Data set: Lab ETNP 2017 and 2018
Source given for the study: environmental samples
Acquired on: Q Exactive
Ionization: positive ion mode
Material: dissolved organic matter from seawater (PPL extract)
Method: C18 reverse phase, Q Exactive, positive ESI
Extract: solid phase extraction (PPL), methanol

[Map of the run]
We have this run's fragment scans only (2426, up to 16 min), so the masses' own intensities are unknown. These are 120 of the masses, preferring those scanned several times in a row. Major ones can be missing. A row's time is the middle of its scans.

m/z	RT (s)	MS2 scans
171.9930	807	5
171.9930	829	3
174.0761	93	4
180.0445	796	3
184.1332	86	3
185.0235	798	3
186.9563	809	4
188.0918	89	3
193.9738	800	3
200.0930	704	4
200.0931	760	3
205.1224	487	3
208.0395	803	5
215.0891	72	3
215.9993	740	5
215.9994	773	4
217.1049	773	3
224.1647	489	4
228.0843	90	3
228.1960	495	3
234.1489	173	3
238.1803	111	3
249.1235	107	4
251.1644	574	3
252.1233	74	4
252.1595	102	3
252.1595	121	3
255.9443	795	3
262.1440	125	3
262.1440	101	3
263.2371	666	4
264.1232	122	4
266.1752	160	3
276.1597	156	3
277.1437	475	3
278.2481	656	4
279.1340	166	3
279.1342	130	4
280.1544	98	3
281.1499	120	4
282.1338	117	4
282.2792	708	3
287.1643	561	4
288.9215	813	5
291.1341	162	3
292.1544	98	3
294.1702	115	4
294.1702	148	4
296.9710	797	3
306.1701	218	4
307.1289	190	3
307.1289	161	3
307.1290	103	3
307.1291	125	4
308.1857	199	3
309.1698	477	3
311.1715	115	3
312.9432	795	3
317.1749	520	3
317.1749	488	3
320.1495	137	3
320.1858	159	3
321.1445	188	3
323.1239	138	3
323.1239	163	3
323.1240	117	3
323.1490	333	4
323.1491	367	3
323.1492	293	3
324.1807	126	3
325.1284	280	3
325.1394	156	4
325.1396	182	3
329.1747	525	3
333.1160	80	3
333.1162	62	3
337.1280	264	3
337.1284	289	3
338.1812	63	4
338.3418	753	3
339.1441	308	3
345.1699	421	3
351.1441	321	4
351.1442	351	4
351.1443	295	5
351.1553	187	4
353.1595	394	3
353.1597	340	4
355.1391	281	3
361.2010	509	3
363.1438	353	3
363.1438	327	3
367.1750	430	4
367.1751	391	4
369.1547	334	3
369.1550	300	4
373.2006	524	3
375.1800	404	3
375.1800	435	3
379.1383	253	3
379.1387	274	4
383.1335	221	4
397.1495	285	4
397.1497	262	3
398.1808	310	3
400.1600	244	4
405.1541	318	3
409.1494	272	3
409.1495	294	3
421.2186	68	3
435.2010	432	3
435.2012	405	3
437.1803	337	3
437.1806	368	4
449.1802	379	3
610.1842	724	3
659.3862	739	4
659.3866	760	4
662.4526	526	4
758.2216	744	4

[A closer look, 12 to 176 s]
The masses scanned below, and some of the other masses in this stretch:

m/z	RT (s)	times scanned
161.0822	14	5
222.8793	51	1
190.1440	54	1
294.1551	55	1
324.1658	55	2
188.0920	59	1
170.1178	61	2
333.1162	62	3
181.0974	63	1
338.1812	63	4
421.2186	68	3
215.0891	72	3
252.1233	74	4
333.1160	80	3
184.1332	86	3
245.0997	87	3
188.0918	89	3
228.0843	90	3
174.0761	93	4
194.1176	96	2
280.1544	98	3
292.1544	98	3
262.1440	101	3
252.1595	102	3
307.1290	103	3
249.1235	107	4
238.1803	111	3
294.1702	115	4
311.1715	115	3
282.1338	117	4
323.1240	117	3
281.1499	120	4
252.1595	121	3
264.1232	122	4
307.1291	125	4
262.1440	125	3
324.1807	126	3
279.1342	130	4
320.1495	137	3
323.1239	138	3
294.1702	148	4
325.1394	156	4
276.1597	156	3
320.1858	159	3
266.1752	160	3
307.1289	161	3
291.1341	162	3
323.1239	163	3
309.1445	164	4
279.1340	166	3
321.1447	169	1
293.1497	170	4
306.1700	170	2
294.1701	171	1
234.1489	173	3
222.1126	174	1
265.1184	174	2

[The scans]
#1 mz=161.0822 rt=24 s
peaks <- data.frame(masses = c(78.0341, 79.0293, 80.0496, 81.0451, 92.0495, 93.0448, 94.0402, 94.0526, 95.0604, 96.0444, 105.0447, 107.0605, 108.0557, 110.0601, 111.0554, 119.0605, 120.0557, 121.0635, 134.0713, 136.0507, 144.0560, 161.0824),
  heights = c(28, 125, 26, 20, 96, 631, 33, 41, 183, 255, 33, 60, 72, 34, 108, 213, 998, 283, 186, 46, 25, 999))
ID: Composition C8H9N4+; not identified further. (p = 1.00).
Annotated peaks: 161.0824 C8H9N4+ (precursor); 134.0713 C7H8N3+ (loss of HCN); 121.0635 C6H7N3+•; 120.0557 C6H6N3+ (loss of C2H3N); 119.0605 C7H7N2+ (loss of CH2N2); 108.0557 C5H6N3+ (loss of C3H3N); 107.0605 C6H7N2+ (loss of C2H2N2); 95.0604 C5H7N2+ (loss of C3H2N2); 93.0448 C5H5N2+ (loss of C3H4N2); 92.0495 C6H6N+ (loss of C2H3N3); 79.0293 C4H3N2+ (loss of C4H6N2)

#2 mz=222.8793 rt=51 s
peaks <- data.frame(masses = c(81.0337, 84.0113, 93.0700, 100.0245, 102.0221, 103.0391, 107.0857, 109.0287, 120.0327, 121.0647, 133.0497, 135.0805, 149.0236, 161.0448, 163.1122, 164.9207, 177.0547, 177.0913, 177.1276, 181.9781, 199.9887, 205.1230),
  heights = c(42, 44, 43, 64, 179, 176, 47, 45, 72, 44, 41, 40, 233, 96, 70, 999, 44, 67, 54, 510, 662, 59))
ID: No confident formula. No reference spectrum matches.

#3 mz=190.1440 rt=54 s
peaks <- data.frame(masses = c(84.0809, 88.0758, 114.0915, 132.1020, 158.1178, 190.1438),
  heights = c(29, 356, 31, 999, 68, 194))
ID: Composition C9H20NO3+; not identified further. (p = 1.00). Class: Organooxygen compounds.
Annotated peaks: 190.1438 C9H20NO3+ (precursor); 158.1178 C8H16NO2+ (loss of CH4O); 132.1020 C6H14NO2+ (loss of C3H6O); 88.0758 C4H10NO+

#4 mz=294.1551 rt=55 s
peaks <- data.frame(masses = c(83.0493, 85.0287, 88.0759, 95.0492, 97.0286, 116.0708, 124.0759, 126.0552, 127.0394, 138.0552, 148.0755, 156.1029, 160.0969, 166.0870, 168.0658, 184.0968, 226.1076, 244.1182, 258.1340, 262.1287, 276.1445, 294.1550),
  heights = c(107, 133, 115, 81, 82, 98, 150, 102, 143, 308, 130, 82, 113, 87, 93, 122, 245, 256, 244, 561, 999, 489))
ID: Ion C12H24NO7+, likely [M+H]+ of C12H23NO7; structure open. (p = 0.97).
Annotated peaks: 294.1550 C12H24NO7+ (precursor); 276.1445 C12H22NO6+ (loss of H2O); 262.1287 C11H20NO6+ (loss of CH4O); 258.1340 C12H20NO5+ (loss of 2 H2O); 244.1182 C11H18NO5+; 226.1076 C11H16NO4+; 184.0968 C9H14NO3+; 166.0870 C9H12NO2+; 160.0969 C7H14NO3+; 156.1029 C8H14NO2+; 148.0755 C9H10NO+; 138.0552 C7H8NO2+; 127.0394 C6H7O3+; 126.0552 C6H8NO2+; 124.0759 C7H10NO+; 116.0708 C5H10NO2+; 97.0286 C5H5O2+; 95.0492 C6H7O+; 88.0759 C4H10NO+; 85.0287 C4H5O2+; 83.0493 C5H7O+

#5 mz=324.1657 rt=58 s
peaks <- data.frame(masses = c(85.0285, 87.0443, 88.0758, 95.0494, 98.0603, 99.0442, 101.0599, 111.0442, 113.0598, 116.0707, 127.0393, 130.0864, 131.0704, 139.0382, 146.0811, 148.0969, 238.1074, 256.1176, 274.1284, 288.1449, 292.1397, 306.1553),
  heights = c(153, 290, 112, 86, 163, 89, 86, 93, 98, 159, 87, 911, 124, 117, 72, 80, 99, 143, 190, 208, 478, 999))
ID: Composition C13H26NO8+; not identified further. (p = 1.00).
Annotated peaks: 306.1553 C13H24NO7+ (loss of H2O); 292.1397 C12H22NO7+ (loss of CH4O); 288.1449 C13H22NO6+ (loss of 2 H2O); 274.1284 C12H20NO6+; 256.1176 C12H18NO5+; 238.1074 C12H16NO4+; 148.0969 C6H14NO3+; 146.0811 C6H12NO3+; 139.0382 C7H7O3+; 131.0704 C6H11O3+; 130.0864 C6H12NO2+; 127.0393 C6H7O3+; 116.0707 C5H10NO2+; 113.0598 C6H9O2+; 111.0442 C6H7O2+; 101.0599 C5H9O2+; 99.0442 C5H7O2+; 98.0603 C5H8NO+; 95.0494 C6H7O+; 88.0758 C4H10NO+; 87.0443 C4H7O2+; 85.0285 C4H5O2+

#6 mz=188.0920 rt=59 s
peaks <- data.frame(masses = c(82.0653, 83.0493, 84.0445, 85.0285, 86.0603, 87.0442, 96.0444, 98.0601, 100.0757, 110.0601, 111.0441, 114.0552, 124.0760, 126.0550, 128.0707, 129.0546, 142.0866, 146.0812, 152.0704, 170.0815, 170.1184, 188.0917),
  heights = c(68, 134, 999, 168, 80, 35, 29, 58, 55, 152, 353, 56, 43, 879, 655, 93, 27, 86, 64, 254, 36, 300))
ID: Composition C8H14NO4+; not identified further. (p = 1.00). Class: Organooxygen compounds.
Annotated peaks: 188.0917 C8H14NO4+ (precursor); 170.0815 C8H12NO3+ (loss of H2O); 152.0704 C8H10NO2+ (loss of 2 H2O); 146.0812 C6H12NO3+ (loss of C2H2O); 129.0546 C6H9O3+ (loss of C2H5NO); 128.0707 C6H10NO2+ (loss of C2H4O2); 126.0550 C6H8NO2+ (loss of C2H6O2); 124.0760 C7H10NO+ (loss of CH2O2 + H2O); 114.0552 C5H8NO2+ (loss of C3H6O2); 111.0441 C6H7O2+ (loss of C2H7NO2); 110.0601 C6H8NO+ (loss of C2H6O3); 100.0757 C5H10NO+ (loss of C3H4O3); 98.0601 C5H8NO+ (loss of C3H6O3); 86.0603 C4H8NO+; 85.0285 C4H5O2+; 84.0445 C4H6NO+; 83.0493 C5H7O+; 82.0653 C5H8N+

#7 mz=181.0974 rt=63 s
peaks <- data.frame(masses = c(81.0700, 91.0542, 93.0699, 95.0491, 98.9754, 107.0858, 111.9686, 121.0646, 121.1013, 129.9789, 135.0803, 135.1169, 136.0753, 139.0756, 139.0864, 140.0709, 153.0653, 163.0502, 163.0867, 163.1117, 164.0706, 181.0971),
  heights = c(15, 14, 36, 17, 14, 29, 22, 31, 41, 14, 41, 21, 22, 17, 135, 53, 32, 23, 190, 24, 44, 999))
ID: Composition C9H13N2O2+; not identified further. (p = 1.00).
Annotated peaks: 181.0971 C9H13N2O2+ (precursor); 164.0706 C9H10NO2+ (loss of NH3); 163.0867 C9H11N2O+ (loss of H2O); 153.0653 C7H9N2O2+ (loss of C2H4); 140.0709 C7H10NO2+ (loss of C2H3N); 139.0864 C7H11N2O+ (loss of C2H2O); 139.0756 C8H11O2+ (loss of CH2N2); 136.0753 C8H10NO+ (loss of CH3NO); 121.0646 C8H9O+ (loss of CH4N2O); 107.0858 C8H11+ (loss of CH2N2O2); 95.0491 C6H7O+ (loss of C3H6N2O); 93.0699 C7H9+ (loss of C2H4N2O2); 91.0542 C7H7+ (loss of C2H6N2O2); 81.0700 C6H9+

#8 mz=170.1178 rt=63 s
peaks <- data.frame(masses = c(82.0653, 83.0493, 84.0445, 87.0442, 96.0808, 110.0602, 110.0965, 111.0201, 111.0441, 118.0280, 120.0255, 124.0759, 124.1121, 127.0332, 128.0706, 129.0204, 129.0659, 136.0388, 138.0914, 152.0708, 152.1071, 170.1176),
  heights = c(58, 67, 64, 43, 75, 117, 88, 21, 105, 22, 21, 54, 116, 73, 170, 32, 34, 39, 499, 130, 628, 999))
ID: Ion C9H16NO2+, likely [M+H]+ of C9H15NO2; structure open. (p = 0.85).
Annotated peaks: 170.1176 C9H16NO2+ (precursor); 152.1071 C9H14NO+ (loss of H2O); 138.0914 C8H12NO+ (loss of CH4O); 128.0706 C6H10NO2+ (loss of C3H6); 124.1121 C8H14N+ (loss of CH2O2); 124.0759 C7H10NO+ (loss of C2H6O); 111.0441 C6H7O2+ (loss of C3H9N); 110.0965 C7H12N+ (loss of C2H4O2); 110.0602 C6H8NO+ (loss of C3H8O); 96.0808 C6H10N+ (loss of C3H6O2); 87.0442 C4H7O2+ (loss of C5H9N); 84.0445 C4H6NO+ (loss of C5H10O); 83.0493 C5H7O+ (loss of C4H9NO); 82.0653 C5H8N+ (loss of C4H8O2)

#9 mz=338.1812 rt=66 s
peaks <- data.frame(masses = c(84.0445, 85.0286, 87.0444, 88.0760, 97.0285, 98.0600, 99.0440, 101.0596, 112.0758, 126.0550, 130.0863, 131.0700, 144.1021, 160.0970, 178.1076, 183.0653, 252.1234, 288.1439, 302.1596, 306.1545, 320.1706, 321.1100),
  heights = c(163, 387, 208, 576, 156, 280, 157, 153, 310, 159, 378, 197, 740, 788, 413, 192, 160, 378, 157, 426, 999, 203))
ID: Composition C14H28NO8+; not identified further. (p = 0.98). Class: Organooxygen compounds.
Annotated peaks: 320.1706 C14H26NO7+ (loss of H2O); 306.1545 C13H24NO7+ (loss of CH4O); 302.1596 C14H24NO6+ (loss of 2 H2O); 288.1439 C13H22NO6+; 252.1234 C13H18NO4+; 183.0653 C9H11O4+; 178.1076 C7H16NO4+; 160.0970 C7H14NO3+; 144.1021 C7H14NO2+; 131.0700 C6H11O3+; 130.0863 C6H12NO2+; 126.0550 C6H8NO2+; 112.0758 C6H10NO+; 101.0596 C5H9O2+; 99.0440 C5H7O2+; 98.0600 C5H8NO+; 97.0285 C5H5O2+; 88.0760 C4H10NO+; 87.0444 C4H7O2+; 85.0286 C4H5O2+; 84.0445 C4H6NO+

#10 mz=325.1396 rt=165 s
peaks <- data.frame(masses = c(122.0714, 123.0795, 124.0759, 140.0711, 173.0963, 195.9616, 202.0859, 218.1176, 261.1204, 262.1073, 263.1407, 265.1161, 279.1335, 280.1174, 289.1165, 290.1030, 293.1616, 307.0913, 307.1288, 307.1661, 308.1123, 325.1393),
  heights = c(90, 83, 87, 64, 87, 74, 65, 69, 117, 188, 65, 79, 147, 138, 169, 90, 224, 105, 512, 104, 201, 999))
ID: Composition C15H21N2O6+; not identified further. (p = 0.99).
Annotated peaks: 325.1393 C15H21N2O6+ (precursor); 308.1123 C15H18NO6+ (loss of NH3); 307.1288 C15H19N2O5+ (loss of H2O); 290.1030 C15H16NO5+ (loss of H2O + NH3); 280.1174 C14H18NO5+ (loss of CH3NO); 279.1335 C14H19N2O4+ (loss of CH2O2); 262.1073 C14H16NO4+ (loss of CH5NO2); 218.1176 C13H16NO2+; 202.0859 C12H12NO2+; 173.0963 C12H13O+; 140.0711 C7H10NO2+; 124.0759 C7H10NO+

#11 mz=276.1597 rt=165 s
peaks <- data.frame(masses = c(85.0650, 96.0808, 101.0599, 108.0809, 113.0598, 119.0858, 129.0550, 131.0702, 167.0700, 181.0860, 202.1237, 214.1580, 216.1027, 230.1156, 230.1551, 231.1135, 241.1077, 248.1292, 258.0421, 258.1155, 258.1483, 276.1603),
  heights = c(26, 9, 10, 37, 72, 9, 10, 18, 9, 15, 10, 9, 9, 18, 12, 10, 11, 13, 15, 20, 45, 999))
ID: Composition C16H22NO3+; not identified further. (p = 1.00).
Annotated peaks: 276.1603 C16H22NO3+ (precursor); 258.1483 C16H20NO2+ (loss of H2O); 248.1292 C14H18NO3+ (loss of C2H4); 230.1551 C15H20NO+ (loss of CH2O2); 216.1027 C13H14NO2+ (loss of C3H8O); 202.1237 C13H16NO+ (loss of C3H6O2); 181.0860 C10H13O3+ (loss of C6H9N); 167.0700 C9H11O3+; 131.0702 C6H11O3+; 129.0550 C6H9O3+; 119.0858 C9H11+; 113.0598 C6H9O2+; 108.0809 C7H10N+; 101.0599 C5H9O2+; 96.0808 C6H10N+; 85.0650 C5H9O+

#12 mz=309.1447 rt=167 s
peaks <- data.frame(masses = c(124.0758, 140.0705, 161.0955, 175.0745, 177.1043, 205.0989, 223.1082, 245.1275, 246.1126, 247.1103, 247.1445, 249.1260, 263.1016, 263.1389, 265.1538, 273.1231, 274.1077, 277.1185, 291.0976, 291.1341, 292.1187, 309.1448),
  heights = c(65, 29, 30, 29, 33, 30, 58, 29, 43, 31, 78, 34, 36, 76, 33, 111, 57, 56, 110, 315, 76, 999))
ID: Composition C15H21N2O5+; not identified further. (p = 0.99).
Annotated peaks: 309.1448 C15H21N2O5+ (precursor); 292.1187 C15H18NO5+ (loss of NH3); 291.1341 C15H19N2O4+ (loss of H2O); 277.1185 C14H17N2O4+ (loss of CH4O); 274.1077 C15H16NO4+ (loss of H2O + NH3); 273.1231 C15H17N2O3+ (loss of 2 H2O); 263.1389 C14H19N2O3+ (loss of CH2O2); 247.1445 C14H19N2O2+ (loss of CH2O3); 246.1126 C14H16NO3+ (loss of CH5NO2); 223.1082 C11H15N2O3+ (loss of C4H6O2); 175.0745 C11H11O2+; 161.0955 C11H13O+; 140.0705 C7H10NO2+; 124.0758 C7H10NO+

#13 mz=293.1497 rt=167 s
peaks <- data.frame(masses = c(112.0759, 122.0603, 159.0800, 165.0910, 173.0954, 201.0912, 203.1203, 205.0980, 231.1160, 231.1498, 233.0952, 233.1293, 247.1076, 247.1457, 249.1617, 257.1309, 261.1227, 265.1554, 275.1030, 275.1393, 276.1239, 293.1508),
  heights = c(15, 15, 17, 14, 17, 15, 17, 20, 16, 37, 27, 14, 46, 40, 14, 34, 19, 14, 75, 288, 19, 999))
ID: Composition C15H21N2O4+; not identified further. (p = 0.99).
Annotated peaks: 293.1508 C15H21N2O4+ (precursor); 276.1239 C15H18NO4+ (loss of NH3); 275.1393 C15H19N2O3+ (loss of H2O); 265.1554 C14H21N2O3+ (loss of CO); 261.1227 C14H17N2O3+ (loss of CH4O); 247.1076 C13H15N2O3+ (loss of C2H6O); 233.1293 C13H17N2O2+ (loss of C2H4O2); 231.1498 C14H19N2O+ (loss of CH2O3); 205.0980 C11H13N2O2+ (loss of C4H8O2); 201.0912 C13H13O2+ (loss of C2H8N2O2); 173.0954 C12H13O+; 165.0910 C10H13O2+; 159.0800 C11H11O+; 122.0603 C7H8NO+; 112.0759 C6H10NO+

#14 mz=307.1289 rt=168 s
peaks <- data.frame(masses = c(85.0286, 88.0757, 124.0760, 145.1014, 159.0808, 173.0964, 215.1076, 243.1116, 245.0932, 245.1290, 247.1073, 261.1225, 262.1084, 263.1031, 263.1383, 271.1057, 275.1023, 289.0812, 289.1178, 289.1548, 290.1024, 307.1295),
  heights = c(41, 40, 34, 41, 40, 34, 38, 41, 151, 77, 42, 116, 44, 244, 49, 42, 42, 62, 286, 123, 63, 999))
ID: Composition C15H19N2O5+; not identified further. (p = 1.00).
Annotated peaks: 307.1295 C15H19N2O5+ (precursor); 290.1024 C15H16NO5+ (loss of NH3); 289.1178 C15H17N2O4+ (loss of H2O); 275.1023 C14H15N2O4+ (loss of CH4O); 263.1383 C14H19N2O3+ (loss of CO2); 263.1031 C13H15N2O4+ (loss of C2H4O); 262.1084 C14H16NO4+ (loss of CH3NO); 247.1073 C13H15N2O3+ (loss of C2H4O2); 245.1290 C14H17N2O2+ (loss of CH2O3); 245.0932 C13H13N2O3+ (loss of C2H6O2); 215.1076 C14H15O2+ (loss of CH4N2O3); 173.0964 C12H13O+; 159.0808 C11H11O+; 124.0760 C7H10NO+; 88.0757 C4H10NO+; 85.0286 C4H5O2+

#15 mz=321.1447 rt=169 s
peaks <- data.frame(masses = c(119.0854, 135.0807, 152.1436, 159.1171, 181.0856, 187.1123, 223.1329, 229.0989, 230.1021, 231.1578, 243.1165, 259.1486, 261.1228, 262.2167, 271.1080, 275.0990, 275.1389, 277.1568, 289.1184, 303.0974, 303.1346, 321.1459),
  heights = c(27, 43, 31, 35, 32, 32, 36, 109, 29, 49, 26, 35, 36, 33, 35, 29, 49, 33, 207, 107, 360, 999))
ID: Composition C16H21N2O5+; not identified further. (p = 1.00).
Annotated peaks: 321.1459 C16H21N2O5+ (precursor); 303.1346 C16H19N2O4+ (loss of H2O); 289.1184 C15H17N2O4+ (loss of CH4O); 275.1389 C15H19N2O3+ (loss of CH2O2); 271.1080 C15H15N2O3+; 261.1228 C14H17N2O3+ (loss of C2H4O2); 223.1329 C13H19O3+ (loss of C3H2N2O2); 187.1123 C13H15O+; 181.0856 C10H13O3+; 159.1171 C12H15+; 152.1436 C10H18N+; 135.0807 C9H11O+; 119.0854 C9H11+

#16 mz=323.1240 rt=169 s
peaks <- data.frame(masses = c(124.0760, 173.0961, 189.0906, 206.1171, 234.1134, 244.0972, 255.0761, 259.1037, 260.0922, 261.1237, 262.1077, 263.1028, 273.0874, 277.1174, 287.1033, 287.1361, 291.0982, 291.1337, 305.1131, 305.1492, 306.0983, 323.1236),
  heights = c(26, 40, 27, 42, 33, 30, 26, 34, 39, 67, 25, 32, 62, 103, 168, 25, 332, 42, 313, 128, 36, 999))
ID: Composition C15H19N2O6+; not identified further. (p = 0.99).
Annotated peaks: 323.1236 C15H19N2O6+ (precursor); 306.0983 C15H16NO6+ (loss of NH3); 305.1131 C15H17N2O5+ (loss of H2O); 291.0982 C14H15N2O5+ (loss of CH4O); 287.1033 C15H15N2O4+ (loss of 2 H2O); 273.0874 C14H13N2O4+; 263.1028 C13H15N2O4+ (loss of C2H4O2); 262.1077 C14H16NO4+ (loss of CH3NO2); 261.1237 C14H17N2O3+ (loss of CH2O3); 260.0922 C14H14NO4+ (loss of CH5NO2); 255.0761 C14H11N2O3+; 244.0972 C14H14NO3+ (loss of CH5NO3); 234.1134 C13H16NO3+ (loss of C2H3NO3); 206.1171 C12H16NO2+; 189.0906 C12H13O2+; 173.0961 C12H13O+; 124.0760 C7H10NO+

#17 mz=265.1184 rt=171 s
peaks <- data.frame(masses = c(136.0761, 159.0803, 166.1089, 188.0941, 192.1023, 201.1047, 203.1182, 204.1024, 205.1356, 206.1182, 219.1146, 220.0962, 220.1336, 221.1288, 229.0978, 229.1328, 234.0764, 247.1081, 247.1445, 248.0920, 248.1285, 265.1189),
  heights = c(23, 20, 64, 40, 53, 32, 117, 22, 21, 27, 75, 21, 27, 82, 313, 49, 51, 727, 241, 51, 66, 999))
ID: Composition C13H17N2O4+; not identified further. (p = 1.00).
Annotated peaks: 265.1189 C13H17N2O4+ (precursor); 248.0920 C13H14NO4+ (loss of NH3); 247.1081 C13H15N2O3+ (loss of H2O); 234.0764 C12H12NO4+ (loss of CH5N); 229.0978 C13H13N2O2+ (loss of 2 H2O); 221.1288 C12H17N2O2+ (loss of CO2); 203.1182 C12H15N2O+ (loss of CH2O3); 192.1023 C11H14NO2+ (loss of C2H3NO2)

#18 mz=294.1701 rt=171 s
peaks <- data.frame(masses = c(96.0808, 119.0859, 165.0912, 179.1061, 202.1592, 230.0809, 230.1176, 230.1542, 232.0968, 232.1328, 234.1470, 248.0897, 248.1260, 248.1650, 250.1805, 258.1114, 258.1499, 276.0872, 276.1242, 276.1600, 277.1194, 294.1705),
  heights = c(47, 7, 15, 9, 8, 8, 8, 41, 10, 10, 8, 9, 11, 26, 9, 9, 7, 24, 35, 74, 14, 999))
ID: Composition C16H24NO4+; not identified further. (p = 1.00).
Annotated peaks: 294.1705 C16H24NO4+ (precursor); 276.1600 C16H22NO3+ (loss of H2O); 258.1499 C16H20NO2+ (loss of 2 H2O); 250.1805 C15H24NO2+ (loss of CO2); 248.1650 C15H22NO2+ (loss of CH2O2); 232.1328 C14H18NO2+ (loss of C2H6O2); 232.0968 C13H14NO3+; 230.1542 C15H20NO+ (loss of CH2O2 + H2O); 230.1176 C14H16NO2+; 202.1592 C14H20N+ (loss of C2H4O4); 179.1061 C11H15O2+; 165.0912 C10H13O2+; 119.0859 C9H11+; 96.0808 C6H10N+

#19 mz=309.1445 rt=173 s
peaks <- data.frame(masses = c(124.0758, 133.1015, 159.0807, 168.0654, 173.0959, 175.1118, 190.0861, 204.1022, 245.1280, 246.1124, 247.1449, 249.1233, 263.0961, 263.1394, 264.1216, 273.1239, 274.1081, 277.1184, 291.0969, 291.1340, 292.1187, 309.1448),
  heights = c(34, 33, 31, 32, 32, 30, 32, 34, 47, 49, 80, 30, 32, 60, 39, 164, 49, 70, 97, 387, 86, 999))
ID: Composition C15H21N2O5+; not identified further. (p = 0.99).
Annotated peaks: 309.1448 C15H21N2O5+ (precursor); 292.1187 C15H18NO5+ (loss of NH3); 291.1340 C15H19N2O4+ (loss of H2O); 277.1184 C14H17N2O4+ (loss of CH4O); 274.1081 C15H16NO4+ (loss of H2O + NH3); 273.1239 C15H17N2O3+ (loss of 2 H2O); 263.1394 C14H19N2O3+ (loss of CH2O2); 249.1233 C13H17N2O3+ (loss of C2H4O2); 247.1449 C14H19N2O2+ (loss of CH2O3); 246.1124 C14H16NO3+ (loss of CH5NO2); 245.1280 C14H17N2O2+ (loss of CH2O2 + H2O); 204.1022 C12H14NO2+; 190.0861 C11H12NO2+; 175.1118 C12H15O+; 173.0959 C12H13O+; 168.0654 C8H10NO3+; 159.0807 C11H11O+; 133.1015 C10H13+; 124.0758 C7H10NO+

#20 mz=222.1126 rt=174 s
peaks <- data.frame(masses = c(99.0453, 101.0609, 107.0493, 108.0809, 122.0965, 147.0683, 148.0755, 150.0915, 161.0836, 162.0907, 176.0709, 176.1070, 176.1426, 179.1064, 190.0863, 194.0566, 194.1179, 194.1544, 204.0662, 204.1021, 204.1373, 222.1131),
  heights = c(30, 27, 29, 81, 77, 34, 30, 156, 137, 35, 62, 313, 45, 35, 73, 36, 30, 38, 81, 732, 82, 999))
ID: Ion C12H16NO3+, likely [M+H]+ of C12H15NO3; structure open. (p = 0.88).
Annotated peaks: 222.1131 C12H16NO3+ (precursor); 204.1021 C12H14NO2+ (loss of H2O); 194.1179 C11H16NO2+ (loss of CO); 190.0863 C11H12NO2+ (loss of CH4O); 179.1064 C11H15O2+ (loss of HNCO); 176.1070 C11H14NO+ (loss of CH2O2); 176.0709 C10H10NO2+ (loss of C2H6O); 162.0907 C10H12NO+ (loss of C2H4O2); 161.0836 C10H11NO+•; 150.0915 C9H12NO+ (loss of C3H4O2); 148.0755 C9H10NO+ (loss of C3H6O2); 122.0965 C8H12N+; 108.0809 C7H10N+; 107.0493 C7H7O+

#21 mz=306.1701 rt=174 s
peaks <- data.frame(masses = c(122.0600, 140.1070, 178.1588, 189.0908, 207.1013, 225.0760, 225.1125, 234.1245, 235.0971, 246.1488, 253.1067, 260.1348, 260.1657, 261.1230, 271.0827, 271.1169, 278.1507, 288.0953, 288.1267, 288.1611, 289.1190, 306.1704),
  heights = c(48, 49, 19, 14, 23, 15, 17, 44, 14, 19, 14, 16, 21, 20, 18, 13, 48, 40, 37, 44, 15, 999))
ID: Composition C17H24NO4+; not identified further. (p = 0.99).
Annotated peaks: 306.1704 C17H24NO4+ (precursor); 278.1507 C16H22O4+•; 246.1488 C15H20NO2+ (loss of C2H4O2); 235.0971 C13H15O4+ (loss of C4H9N); 234.1245 C14H18O3+•; 225.1125 C12H17O4+ (loss of C5H7N); 207.1013 C12H15O3+ (loss of C5H9NO); 189.0908 C12H13O2+; 178.1588 C12H20N+; 140.1070 C8H14NO+; 122.0600 C7H8NO+

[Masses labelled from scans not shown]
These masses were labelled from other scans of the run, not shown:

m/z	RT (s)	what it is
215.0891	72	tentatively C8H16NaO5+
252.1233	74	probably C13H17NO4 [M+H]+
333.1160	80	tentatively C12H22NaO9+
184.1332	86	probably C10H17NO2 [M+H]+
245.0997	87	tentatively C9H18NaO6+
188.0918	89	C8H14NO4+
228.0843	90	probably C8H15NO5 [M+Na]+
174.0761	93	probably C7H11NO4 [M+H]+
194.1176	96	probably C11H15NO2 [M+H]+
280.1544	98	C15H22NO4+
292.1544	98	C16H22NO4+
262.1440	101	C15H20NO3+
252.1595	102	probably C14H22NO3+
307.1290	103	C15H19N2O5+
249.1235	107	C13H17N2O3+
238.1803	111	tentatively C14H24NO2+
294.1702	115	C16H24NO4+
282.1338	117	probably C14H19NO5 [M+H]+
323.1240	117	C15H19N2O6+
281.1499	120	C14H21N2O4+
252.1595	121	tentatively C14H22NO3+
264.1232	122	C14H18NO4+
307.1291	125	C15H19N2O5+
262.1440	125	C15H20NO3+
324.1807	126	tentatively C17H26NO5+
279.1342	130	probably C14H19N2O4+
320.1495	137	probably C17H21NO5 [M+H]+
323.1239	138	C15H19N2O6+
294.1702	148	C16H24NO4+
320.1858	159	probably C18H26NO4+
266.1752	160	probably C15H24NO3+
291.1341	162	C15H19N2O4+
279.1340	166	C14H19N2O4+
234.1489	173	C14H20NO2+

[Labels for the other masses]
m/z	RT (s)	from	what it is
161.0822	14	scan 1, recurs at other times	C8H9N4+ (perhaps background, or a peak's tail)
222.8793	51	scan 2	unassigned
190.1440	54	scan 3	C9H20NO3+
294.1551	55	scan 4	probably C12H23NO7 [M+H]+
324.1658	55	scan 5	C13H26NO8+
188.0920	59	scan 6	C8H14NO4+
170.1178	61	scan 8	probably C9H15NO2 [M+H]+
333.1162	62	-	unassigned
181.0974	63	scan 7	C9H13N2O2+
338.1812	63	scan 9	C14H28NO8+
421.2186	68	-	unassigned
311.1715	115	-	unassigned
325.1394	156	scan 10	C15H21N2O6+
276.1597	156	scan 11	C16H22NO3+
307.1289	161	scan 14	C15H19N2O5+
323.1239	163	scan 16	C15H19N2O6+
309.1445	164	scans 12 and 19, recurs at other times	C15H21N2O5+ (perhaps background, or a peak's tail)
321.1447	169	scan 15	C16H21N2O5+
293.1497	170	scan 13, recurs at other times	C15H21N2O4+ (perhaps background, or a peak's tail)
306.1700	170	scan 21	C17H24NO4+
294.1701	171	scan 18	C16H24NO4+
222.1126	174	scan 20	probably C12H15NO3 [M+H]+
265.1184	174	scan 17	C13H17N2O4+